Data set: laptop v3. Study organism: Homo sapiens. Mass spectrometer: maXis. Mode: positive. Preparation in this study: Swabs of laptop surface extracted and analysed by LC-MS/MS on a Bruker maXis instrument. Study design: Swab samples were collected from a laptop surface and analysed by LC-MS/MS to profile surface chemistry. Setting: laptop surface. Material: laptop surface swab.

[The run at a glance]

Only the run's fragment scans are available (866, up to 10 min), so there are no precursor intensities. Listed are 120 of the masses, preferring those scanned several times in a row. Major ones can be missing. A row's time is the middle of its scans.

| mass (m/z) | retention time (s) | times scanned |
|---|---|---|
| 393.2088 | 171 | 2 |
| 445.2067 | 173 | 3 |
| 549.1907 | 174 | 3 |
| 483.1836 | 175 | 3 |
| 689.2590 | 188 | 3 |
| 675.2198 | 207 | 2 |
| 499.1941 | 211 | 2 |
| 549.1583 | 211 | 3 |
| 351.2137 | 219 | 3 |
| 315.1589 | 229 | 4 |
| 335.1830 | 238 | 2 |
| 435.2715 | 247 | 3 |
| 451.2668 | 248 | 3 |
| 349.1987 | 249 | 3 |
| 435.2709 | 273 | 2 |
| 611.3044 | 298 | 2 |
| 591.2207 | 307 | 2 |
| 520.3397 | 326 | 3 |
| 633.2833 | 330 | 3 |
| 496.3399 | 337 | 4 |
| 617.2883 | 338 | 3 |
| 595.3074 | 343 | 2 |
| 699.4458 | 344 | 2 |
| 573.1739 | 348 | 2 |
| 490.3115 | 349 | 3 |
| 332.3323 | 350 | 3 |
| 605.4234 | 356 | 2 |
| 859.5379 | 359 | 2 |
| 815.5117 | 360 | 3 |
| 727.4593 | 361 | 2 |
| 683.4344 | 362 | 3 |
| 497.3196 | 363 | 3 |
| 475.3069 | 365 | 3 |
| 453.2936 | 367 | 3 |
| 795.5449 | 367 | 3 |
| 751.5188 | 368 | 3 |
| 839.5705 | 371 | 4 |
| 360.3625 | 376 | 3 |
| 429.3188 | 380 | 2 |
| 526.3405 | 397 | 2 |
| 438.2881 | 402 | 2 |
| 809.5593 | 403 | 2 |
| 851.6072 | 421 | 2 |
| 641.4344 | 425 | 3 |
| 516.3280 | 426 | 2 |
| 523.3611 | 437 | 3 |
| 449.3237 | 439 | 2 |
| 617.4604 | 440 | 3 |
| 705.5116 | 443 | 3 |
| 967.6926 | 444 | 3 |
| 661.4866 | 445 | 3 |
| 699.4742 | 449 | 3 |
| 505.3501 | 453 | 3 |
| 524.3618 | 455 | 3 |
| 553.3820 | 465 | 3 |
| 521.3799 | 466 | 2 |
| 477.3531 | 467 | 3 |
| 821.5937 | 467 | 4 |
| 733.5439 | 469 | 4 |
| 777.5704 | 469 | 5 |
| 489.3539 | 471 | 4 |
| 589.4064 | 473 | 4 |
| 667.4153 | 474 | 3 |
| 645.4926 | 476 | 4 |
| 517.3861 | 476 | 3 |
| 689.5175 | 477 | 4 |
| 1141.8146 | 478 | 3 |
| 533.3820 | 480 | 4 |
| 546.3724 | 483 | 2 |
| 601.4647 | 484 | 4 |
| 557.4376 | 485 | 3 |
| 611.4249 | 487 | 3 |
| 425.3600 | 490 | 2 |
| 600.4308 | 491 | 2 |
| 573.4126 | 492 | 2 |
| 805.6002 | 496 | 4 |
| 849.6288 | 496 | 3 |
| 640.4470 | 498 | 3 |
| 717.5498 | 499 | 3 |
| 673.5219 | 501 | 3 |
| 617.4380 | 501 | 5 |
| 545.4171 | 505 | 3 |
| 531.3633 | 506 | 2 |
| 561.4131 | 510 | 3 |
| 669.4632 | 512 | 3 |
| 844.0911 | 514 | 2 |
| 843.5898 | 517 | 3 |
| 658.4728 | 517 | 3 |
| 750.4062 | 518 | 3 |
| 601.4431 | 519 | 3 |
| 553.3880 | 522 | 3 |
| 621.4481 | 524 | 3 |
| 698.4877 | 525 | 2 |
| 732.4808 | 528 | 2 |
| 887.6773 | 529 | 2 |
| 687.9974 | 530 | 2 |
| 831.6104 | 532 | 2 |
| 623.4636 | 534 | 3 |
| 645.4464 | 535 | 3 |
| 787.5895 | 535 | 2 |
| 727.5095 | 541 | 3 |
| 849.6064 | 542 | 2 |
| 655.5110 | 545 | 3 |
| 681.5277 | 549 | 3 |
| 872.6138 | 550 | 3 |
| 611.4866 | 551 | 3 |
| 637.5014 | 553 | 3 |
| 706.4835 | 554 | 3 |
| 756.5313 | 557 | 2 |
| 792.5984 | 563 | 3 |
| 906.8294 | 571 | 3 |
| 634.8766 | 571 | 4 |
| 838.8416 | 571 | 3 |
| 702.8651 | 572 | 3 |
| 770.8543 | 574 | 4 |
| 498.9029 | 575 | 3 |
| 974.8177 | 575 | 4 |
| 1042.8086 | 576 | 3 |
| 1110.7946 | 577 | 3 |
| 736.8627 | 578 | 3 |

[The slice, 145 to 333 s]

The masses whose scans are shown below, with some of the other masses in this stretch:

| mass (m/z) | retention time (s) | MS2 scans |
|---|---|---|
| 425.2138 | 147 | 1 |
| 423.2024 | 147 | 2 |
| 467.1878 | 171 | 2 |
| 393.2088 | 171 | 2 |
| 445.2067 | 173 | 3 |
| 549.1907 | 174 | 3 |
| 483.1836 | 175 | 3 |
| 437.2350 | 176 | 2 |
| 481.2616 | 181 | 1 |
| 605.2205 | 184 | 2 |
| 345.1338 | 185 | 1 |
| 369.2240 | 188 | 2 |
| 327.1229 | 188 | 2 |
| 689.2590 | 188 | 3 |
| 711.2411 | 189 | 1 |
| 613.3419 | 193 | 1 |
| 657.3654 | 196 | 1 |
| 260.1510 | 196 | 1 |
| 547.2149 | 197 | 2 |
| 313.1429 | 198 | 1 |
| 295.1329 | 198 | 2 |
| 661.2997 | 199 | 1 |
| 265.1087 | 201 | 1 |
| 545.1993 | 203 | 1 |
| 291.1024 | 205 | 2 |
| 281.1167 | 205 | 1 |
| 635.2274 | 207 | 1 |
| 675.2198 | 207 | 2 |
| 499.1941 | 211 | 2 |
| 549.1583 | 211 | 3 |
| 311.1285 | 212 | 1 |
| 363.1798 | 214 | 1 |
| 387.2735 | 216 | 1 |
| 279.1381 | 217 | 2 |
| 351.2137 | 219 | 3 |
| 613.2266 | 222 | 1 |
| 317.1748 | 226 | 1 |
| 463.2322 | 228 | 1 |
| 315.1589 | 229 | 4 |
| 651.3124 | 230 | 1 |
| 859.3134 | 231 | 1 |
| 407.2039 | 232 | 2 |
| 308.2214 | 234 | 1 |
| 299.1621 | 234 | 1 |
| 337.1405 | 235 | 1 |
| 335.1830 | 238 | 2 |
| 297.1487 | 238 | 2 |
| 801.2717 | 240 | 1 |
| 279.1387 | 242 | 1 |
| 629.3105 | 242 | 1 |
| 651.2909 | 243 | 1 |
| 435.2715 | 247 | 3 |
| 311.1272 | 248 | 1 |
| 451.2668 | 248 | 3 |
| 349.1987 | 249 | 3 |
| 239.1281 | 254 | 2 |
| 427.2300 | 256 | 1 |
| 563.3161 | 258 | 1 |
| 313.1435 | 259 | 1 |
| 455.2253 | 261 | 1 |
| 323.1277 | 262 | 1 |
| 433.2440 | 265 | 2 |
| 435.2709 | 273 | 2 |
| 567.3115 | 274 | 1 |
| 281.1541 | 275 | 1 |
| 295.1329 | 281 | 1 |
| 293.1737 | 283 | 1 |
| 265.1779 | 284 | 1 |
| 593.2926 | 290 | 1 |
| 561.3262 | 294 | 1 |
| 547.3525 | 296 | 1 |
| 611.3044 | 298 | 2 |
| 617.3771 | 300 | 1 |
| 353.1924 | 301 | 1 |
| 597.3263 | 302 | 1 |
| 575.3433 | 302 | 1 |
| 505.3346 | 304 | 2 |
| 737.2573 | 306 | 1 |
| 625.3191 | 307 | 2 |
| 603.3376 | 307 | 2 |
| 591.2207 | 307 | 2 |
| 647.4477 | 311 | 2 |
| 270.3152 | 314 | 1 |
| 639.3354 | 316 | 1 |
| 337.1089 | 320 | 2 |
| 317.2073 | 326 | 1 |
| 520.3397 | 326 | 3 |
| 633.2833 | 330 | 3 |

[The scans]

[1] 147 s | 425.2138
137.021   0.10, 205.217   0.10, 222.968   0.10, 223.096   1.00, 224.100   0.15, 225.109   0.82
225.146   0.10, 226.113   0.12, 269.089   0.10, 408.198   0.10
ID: Ion formula probably C20H34NaO8+.
Peaks: m/z 137.021 C5H6NaO3+ | m/z 223.096 C12H15O4+ | m/z 225.109 C10H18NaO4+ | m/z 225.146 C11H22NaO3+

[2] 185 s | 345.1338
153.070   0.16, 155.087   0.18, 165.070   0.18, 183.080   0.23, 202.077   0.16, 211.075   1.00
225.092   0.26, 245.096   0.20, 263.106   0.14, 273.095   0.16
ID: C19H21O6+; most likely C19H20O6 as [M+H]+. No structure assigned.
Ranked candidates for C19H20O6 [M+H]+: Carpinontriol A, O=C1CC(O)C(O)Cc2ccc(O)c(c2)-c2cc(ccc2O)CC1O 12% | carpinontriol B, O=C1CCc2ccc(O)c(c2)-c2cc(ccc2O)CC(O)C(O)C1O 10% | O=C1CC(O)Cc2ccc(O)c(c2)-c2cc(ccc2O)CC(O)C1O 3% | none of these 75%
Peaks: m/z 153.070 C12H9+ loss of C7H12O6 | m/z 165.070 C13H9+ loss of C6H12O6 | m/z 183.080 C13H11O+ loss of C6H10O5 | m/z 202.077 C16H10+• | m/z 211.075 C14H11O2+ loss of C5H10O4 | m/z 225.092 C15H13O2+ loss of C4H8O4 | m/z 245.096 C18H13O+ | m/z 263.106 C18H15O2+

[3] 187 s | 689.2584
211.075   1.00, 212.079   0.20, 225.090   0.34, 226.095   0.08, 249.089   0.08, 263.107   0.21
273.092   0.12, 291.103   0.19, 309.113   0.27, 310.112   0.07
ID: Comes out with scan 2, and the two masses fit one molecule, C19H20O6, as [M+H]+ there and [2M+H]+ here. That would make the ion C38H41O12+.
Ranked candidates for C19H20O6 [2M+H]+: carpinontriol B, O=C1CCc2ccc(O)c(c2)-c2cc(ccc2O)CC(O)C(O)C1O 27% | Carpinontriol A, O=C1CC(O)C(O)Cc2ccc(O)c(c2)-c2cc(ccc2O)CC1O 15% | O=C1CC(O)Cc2ccc(O)c(c2)-c2cc(ccc2O)CC(O)C1O 4% | none of these 54%
Peaks: m/z 211.075 C14H11O2+ | m/z 225.090 C15H13O2+ | m/z 263.107 C18H15O2+ | m/z 273.092 C19H13O2+ | m/z 291.103 C19H15O3+ | m/z 309.113 C19H17O4+

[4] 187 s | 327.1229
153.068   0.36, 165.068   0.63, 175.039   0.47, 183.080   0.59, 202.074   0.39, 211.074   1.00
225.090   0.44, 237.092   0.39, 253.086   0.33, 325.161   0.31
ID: The ion is C19H19O5+. Much of the strong signal is not assigned to this ion.

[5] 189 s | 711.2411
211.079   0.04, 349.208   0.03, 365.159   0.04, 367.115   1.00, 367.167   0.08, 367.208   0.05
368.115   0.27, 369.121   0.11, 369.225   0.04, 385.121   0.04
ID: Appears at about the same time as scan 2, and the two masses fit one molecule, C19H20O6, as [M+H]+ there and [2M+Na]+ here. That would make the ion C38H40NaO12+.
Peaks: m/z 365.159 C19H25O7+ | m/z 367.115 C19H20NaO6+

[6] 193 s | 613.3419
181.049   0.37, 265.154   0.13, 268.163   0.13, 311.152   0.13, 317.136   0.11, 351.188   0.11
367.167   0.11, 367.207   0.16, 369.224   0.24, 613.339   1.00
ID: No annotation.

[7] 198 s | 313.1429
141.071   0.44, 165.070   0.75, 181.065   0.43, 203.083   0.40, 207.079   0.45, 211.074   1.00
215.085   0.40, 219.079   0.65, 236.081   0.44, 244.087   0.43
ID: C19H21O4+; most likely C19H20O4 as [M+H]+. No structure assigned.
Peaks: m/z 141.071 C11H9+ loss of C8H12O4 | m/z 165.070 C13H9+ loss of C6H12O4 | m/z 181.065 C13H9O+ loss of C6H12O3 | m/z 207.079 C15H11O+ loss of C4H10O3 | m/z 211.074 C14H11O2+ loss of C5H10O2 | m/z 215.085 C17H11+ | m/z 244.087 C18H12O+•

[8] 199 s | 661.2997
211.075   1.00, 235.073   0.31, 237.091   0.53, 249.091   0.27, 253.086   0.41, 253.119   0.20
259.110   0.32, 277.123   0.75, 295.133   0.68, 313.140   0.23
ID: The ion is C38H45O10+.
Ranked candidates for C19H22O5 [2M+H]+: Oc1ccc2cc1-c1cc(ccc1O)CC(O)C(O)CCC(O)C2 8% | Oc1ccc2cc1-c1cc(ccc1O)CC(O)C(O)CC(O)CC2 5% | none of these 87%
Peaks: m/z 211.075 C14H11O2+ | m/z 237.091 C16H13O2+ | m/z 249.091 C17H13O2+ | m/z 253.086 C16H13O3+ | m/z 259.110 C19H15O+ | m/z 277.123 C19H17O2+ | m/z 295.133 C19H19O3+

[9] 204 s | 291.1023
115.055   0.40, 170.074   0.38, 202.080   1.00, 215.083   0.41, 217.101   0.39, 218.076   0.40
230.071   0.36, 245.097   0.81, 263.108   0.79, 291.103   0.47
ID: Losses from the precursor: CO to 263.108, CH2O2 to 245.097, C2H2O3 to 217.101.

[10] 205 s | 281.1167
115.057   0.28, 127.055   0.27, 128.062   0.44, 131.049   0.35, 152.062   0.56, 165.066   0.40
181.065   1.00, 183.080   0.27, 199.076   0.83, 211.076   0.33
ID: Ion formula probably C18H17O3+.
Peaks: m/z 127.055 C10H7+ loss of C8H10O3 | m/z 128.062 C10H8+• | m/z 131.049 C9H7O+ loss of C9H10O2 | m/z 152.062 C12H8+• | m/z 181.065 C13H9O+ loss of C5H8O2 | m/z 183.080 C13H11O+ loss of C5H6O2 | m/z 199.076 C13H11O2+ loss of C5H6O | m/z 211.076 C14H11O2+ loss of C4H6O

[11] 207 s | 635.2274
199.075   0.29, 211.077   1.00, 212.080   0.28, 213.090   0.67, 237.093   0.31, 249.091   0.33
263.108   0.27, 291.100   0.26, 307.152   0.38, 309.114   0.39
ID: No annotation.

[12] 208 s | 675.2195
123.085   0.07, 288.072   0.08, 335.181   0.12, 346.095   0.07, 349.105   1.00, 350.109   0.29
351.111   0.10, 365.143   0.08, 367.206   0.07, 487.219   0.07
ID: Unknown.

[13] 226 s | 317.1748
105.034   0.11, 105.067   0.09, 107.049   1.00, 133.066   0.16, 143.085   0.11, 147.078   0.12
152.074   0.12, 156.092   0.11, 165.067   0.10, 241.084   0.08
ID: C19H25O4+; most likely C19H24O4 as [M+H]+. No structure assigned.
Peaks: m/z 105.034 C7H5O+ | m/z 107.049 C7H7O+ | m/z 143.085 C11H11+ loss of C8H14O4

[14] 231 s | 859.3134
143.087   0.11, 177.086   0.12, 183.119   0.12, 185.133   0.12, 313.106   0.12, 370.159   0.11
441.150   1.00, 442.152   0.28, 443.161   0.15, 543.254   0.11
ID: The ion is C44H52NaO16+. Another ion of the same compound would help confirm this.
Peaks: m/z 185.133 C14H17+ | m/z 443.161 C29H24NaO3+

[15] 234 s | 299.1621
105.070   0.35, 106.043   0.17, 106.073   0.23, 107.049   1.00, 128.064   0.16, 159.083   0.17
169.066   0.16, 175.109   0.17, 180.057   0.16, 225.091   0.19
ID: Low-mass fragments fit 105.070 C8H9+.

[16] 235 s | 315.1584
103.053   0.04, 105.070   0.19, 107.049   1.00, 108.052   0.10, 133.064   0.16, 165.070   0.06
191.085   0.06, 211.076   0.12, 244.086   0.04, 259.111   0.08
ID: C19H23O4+; most likely C19H22O4 as [M+H]+. No structure assigned. A better scan would help confirm this.
Ranked candidates for C19H22O4 [M+H]+: Platyphyllonol, O=C(CCc1ccc(O)cc1)CC(O)CCc1ccc(O)cc1 18% | none of these 82%
Peaks: m/z 103.053 C8H7+ | m/z 105.070 C8H9+ | m/z 107.049 C7H7O+ | m/z 133.064 C9H9O+ loss of C10H14O3 | m/z 165.070 C13H9+ loss of C6H14O4 | m/z 211.076 C14H11O2+ loss of C5H12O2

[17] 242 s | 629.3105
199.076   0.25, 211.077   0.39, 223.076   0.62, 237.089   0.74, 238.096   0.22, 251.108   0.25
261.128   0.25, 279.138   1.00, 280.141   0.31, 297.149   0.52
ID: The ion is C38H45O8+.
Peaks: m/z 199.076 C13H11O2+ | m/z 223.076 C15H11O2+ | m/z 251.108 C17H15O2+ | m/z 261.128 C19H17O+ | m/z 279.138 C19H19O2+ | m/z 297.149 C19H21O3+

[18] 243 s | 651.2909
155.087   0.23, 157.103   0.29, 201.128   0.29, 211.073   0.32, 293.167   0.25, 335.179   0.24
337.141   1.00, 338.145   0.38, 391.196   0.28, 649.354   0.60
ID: The ion is C38H44NaO8+. Another ion of the same compound would help confirm this.

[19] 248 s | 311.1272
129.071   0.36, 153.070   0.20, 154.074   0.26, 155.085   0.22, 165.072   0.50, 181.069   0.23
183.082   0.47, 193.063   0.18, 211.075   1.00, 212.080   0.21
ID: Low-mass fragments fit 155.085 C12H11+.

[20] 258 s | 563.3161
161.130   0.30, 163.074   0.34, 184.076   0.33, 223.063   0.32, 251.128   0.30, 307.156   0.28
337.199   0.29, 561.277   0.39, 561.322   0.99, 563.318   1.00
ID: No annotation.

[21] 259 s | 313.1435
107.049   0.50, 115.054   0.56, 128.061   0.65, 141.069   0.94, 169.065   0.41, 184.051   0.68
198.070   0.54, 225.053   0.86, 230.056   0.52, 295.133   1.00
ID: The ion is C19H21O4+.
Peaks: m/z 107.049 C7H7O+ | m/z 115.054 C9H7+ loss of C10H14O4 | m/z 141.069 C11H9+ loss of C8H12O4 | m/z 169.065 C12H9O+ loss of C7H12O3 | m/z 184.051 C12H8O2+• | m/z 225.053 C14H9O3+ loss of C5H12O | m/z 230.056 C13H10O4+• | m/z 295.133 C19H19O3+ loss of H2O

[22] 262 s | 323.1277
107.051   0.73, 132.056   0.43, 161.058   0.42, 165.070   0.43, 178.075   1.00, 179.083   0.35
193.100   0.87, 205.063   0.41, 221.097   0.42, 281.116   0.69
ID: C20H19O4+; most likely C20H18O4 as [M+H]+. No structure assigned. Much of the strong signal is not assigned to this ion.

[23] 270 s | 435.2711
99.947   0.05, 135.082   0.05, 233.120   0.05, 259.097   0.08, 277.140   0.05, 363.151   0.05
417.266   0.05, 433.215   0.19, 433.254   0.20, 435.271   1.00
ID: Unassigned.

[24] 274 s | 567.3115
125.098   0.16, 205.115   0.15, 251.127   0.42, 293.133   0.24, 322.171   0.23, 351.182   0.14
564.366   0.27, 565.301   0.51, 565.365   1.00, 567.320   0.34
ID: No annotation.

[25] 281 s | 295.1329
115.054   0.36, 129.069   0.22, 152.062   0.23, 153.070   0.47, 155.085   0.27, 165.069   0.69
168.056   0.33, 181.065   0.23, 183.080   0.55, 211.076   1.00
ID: The ion is C19H19O3+.
Peaks: m/z 115.054 C9H7+ loss of C10H12O3 | m/z 129.069 C10H9+ loss of C9H10O3 | m/z 152.062 C12H8+• | m/z 153.070 C12H9+ loss of C7H10O3 | m/z 155.085 C12H11+ loss of C7H8O3 | m/z 165.069 C13H9+ loss of C6H10O3 | m/z 168.056 C12H8O+• | m/z 181.065 C13H9O+ loss of C6H10O2 | m/z 183.080 C13H11O+ loss of C6H8O2 | m/z 211.076 C14H11O2+ loss of C5H8O

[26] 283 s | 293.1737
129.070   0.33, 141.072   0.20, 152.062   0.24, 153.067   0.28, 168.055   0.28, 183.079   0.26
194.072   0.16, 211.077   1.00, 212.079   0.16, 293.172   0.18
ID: Low-mass fragments fit 129.070 C10H9+.

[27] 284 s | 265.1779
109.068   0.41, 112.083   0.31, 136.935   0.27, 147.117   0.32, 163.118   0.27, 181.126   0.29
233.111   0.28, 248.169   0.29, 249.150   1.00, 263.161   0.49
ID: Low-mass fragments fit 147.117 C11H15+.

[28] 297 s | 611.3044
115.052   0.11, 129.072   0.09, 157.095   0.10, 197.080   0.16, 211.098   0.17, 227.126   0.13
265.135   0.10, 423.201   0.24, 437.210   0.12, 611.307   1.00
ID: The ion is C29H48NaO12+. A better scan would help confirm this.

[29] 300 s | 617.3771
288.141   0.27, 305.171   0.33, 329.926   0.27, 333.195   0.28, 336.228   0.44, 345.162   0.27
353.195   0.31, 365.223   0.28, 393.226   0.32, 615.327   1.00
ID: Not annotated.

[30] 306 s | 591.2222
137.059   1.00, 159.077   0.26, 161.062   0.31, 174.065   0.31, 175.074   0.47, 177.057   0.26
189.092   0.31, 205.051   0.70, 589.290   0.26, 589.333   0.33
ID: Ion formula probably C31H36NaO10+. A better scan would help confirm this.

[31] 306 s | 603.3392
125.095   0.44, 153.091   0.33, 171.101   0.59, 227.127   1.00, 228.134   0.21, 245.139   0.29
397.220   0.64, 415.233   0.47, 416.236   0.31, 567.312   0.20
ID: Ion formula probably C30H51O12+.
Peaks: m/z 153.091 C9H13O2+ | m/z 171.101 C9H15O3+ | m/z 227.127 C12H19O4+ | m/z 245.139 C12H21O5+ | m/z 397.220 C21H33O7+ | m/z 415.233 C21H35O8+ loss of C9H16O4 | m/z 567.312 C30H47O10+ loss of 2 H2O

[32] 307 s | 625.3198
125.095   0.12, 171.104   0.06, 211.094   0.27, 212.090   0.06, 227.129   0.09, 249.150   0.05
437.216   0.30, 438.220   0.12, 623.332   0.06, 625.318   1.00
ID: Ion formula probably C30H50NaO12+. A better scan would help confirm this.
Peaks: m/z 125.095 C8H13O+ | m/z 211.094 C9H16NaO4+ | m/z 625.318 precursor

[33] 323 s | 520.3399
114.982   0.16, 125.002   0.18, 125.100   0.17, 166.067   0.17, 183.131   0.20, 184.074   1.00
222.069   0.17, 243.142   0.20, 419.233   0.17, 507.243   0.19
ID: Ion formula probably C26H51NO7P+.

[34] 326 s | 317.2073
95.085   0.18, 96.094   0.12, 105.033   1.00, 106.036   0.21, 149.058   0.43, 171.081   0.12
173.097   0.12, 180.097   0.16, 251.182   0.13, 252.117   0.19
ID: Low-mass fragments fit 95.085 C7H11+.

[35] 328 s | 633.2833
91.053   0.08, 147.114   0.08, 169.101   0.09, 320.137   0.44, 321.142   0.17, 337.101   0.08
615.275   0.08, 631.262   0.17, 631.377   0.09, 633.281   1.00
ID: Losses from the precursor: H2O to 615.275. Low-mass fragments fit 169.101 C13H13+.

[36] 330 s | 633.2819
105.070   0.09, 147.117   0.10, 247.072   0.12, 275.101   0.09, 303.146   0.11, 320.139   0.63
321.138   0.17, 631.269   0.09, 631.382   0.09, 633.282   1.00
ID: Low-mass fragments fit 147.117 C11H15+, 105.070 C8H9+.

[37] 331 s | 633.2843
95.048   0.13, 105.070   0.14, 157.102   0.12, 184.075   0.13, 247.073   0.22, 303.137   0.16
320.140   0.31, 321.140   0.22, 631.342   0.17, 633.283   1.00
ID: Low-mass fragments fit 157.102 C12H13+, 105.070 C8H9+.

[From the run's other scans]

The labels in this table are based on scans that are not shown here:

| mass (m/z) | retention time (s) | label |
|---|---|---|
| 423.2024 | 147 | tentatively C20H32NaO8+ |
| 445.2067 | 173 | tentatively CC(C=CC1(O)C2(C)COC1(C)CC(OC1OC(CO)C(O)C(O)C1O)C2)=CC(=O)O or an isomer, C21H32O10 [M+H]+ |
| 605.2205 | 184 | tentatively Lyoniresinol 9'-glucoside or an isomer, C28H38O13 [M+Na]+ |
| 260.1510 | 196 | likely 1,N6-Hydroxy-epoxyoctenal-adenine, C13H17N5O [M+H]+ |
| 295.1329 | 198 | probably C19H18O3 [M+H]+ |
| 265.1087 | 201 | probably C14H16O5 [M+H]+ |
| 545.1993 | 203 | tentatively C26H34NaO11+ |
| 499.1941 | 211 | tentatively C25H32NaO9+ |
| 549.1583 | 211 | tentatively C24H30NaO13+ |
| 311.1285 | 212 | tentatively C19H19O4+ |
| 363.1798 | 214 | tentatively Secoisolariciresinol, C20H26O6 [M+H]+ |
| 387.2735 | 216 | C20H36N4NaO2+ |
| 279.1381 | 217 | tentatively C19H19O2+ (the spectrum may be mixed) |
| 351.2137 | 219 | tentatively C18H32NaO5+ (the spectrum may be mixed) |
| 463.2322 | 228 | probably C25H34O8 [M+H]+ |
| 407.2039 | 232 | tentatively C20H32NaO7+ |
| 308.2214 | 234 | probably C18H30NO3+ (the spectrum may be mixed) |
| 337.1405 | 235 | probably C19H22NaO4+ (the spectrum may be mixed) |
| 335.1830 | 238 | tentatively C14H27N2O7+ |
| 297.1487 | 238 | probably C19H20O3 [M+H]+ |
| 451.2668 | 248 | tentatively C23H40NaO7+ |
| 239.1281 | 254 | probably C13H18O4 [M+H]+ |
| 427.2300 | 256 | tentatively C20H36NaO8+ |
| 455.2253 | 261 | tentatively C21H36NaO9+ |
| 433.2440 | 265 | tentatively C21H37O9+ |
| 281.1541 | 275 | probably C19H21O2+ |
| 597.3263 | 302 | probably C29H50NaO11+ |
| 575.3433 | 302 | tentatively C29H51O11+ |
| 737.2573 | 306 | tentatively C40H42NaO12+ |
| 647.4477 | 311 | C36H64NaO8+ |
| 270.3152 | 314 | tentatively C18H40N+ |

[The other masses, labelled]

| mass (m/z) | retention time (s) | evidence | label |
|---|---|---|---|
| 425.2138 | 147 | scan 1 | tentatively C20H34NaO8+ |
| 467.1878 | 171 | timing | probably [M+Na]+ of the molecule that gives 445.2067 (C21H32O10) |
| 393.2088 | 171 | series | probably an ethoxylated polymer, one of a series 44.026 Da apart in neutral mass |
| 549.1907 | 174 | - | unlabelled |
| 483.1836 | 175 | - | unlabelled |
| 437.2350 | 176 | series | probably an ethoxylated polymer, one of a series 44.026 Da apart in neutral mass |
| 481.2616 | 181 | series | probably an ethoxylated polymer, one of a series 44.026 Da apart in neutral mass |
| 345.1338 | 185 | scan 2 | probably C19H20O6 [M+H]+ |
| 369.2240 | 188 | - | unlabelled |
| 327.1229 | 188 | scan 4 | probably C19H19O5+ (the spectrum may be mixed) |
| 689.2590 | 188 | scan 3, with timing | probably [2M+H]+ of the molecule that gives 345.1338 (C19H20O6) |
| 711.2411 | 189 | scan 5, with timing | probably [2M+Na]+ of the molecule that gives 345.1338 (C19H20O6) |
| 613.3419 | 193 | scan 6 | unlabelled |
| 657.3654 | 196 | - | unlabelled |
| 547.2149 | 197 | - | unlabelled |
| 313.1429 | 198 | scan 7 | probably C19H20O4 [M+H]+ |
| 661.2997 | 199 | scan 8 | C38H45O10+ |
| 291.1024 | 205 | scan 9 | unlabelled |
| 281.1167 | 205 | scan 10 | tentatively C18H17O3+ |
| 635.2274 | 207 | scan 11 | unlabelled |
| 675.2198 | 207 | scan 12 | unlabelled |
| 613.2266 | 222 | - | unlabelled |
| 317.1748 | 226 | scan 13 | probably C19H24O4 [M+H]+ |
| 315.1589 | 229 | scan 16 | probably C19H22O4 [M+H]+ |
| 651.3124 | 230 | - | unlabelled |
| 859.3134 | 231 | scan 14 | probably C44H52NaO16+ |
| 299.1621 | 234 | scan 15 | unlabelled |
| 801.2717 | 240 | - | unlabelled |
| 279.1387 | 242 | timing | probably [M+H-H2O]+ of the molecule that gives 297.1487 (C19H20O3) |
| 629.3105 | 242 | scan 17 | C38H45O8+ |
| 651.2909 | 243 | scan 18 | probably C38H44NaO8+ |
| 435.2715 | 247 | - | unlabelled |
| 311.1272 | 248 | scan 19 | unlabelled |
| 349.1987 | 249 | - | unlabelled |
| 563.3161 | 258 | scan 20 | unlabelled |
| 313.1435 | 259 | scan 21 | C19H21O4+ |
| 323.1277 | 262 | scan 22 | probably C20H18O4 [M+H]+ (the spectrum may be mixed) |
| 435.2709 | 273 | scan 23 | unlabelled |
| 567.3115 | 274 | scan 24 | unlabelled |
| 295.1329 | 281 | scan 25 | C19H19O3+ |
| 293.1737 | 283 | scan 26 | unlabelled |
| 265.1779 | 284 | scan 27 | unlabelled |
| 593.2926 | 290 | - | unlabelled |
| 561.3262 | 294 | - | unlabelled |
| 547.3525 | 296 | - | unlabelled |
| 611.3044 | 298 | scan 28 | probably C29H48NaO12+ |
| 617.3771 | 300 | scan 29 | unlabelled |
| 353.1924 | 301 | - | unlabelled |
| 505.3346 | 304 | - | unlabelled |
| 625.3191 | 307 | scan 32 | tentatively C30H50NaO12+ |
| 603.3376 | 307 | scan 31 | tentatively C30H51O12+ |
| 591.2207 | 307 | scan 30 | tentatively C31H36NaO10+ |
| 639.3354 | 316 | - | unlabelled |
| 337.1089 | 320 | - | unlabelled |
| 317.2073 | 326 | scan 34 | unlabelled |
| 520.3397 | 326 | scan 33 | tentatively C26H51NO7P+ |
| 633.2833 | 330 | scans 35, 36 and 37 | unlabelled |

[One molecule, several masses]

- At 173 s, 2 masses probably come from one molecule, tentatively CC(C=CC1(O)C2(C)COC1(C)CC(OC1OC(CO)C(O)C(O)C1O)C2)=CC(=O)O or an isomer (C21H32O10): 445.2067 [M+H]+ and 467.1878 [M+Na]+.
- At 185 s, 3 masses probably come from one molecule, C19H20O6: 345.1338 [M+H]+, 689.2590 [2M+H]+ and 711.2411 [2M+Na]+.
- At 238 s, 2 masses probably come from one molecule, C19H20O3: 297.1487 [M+H]+ and 279.1387 [M+H-H2O]+.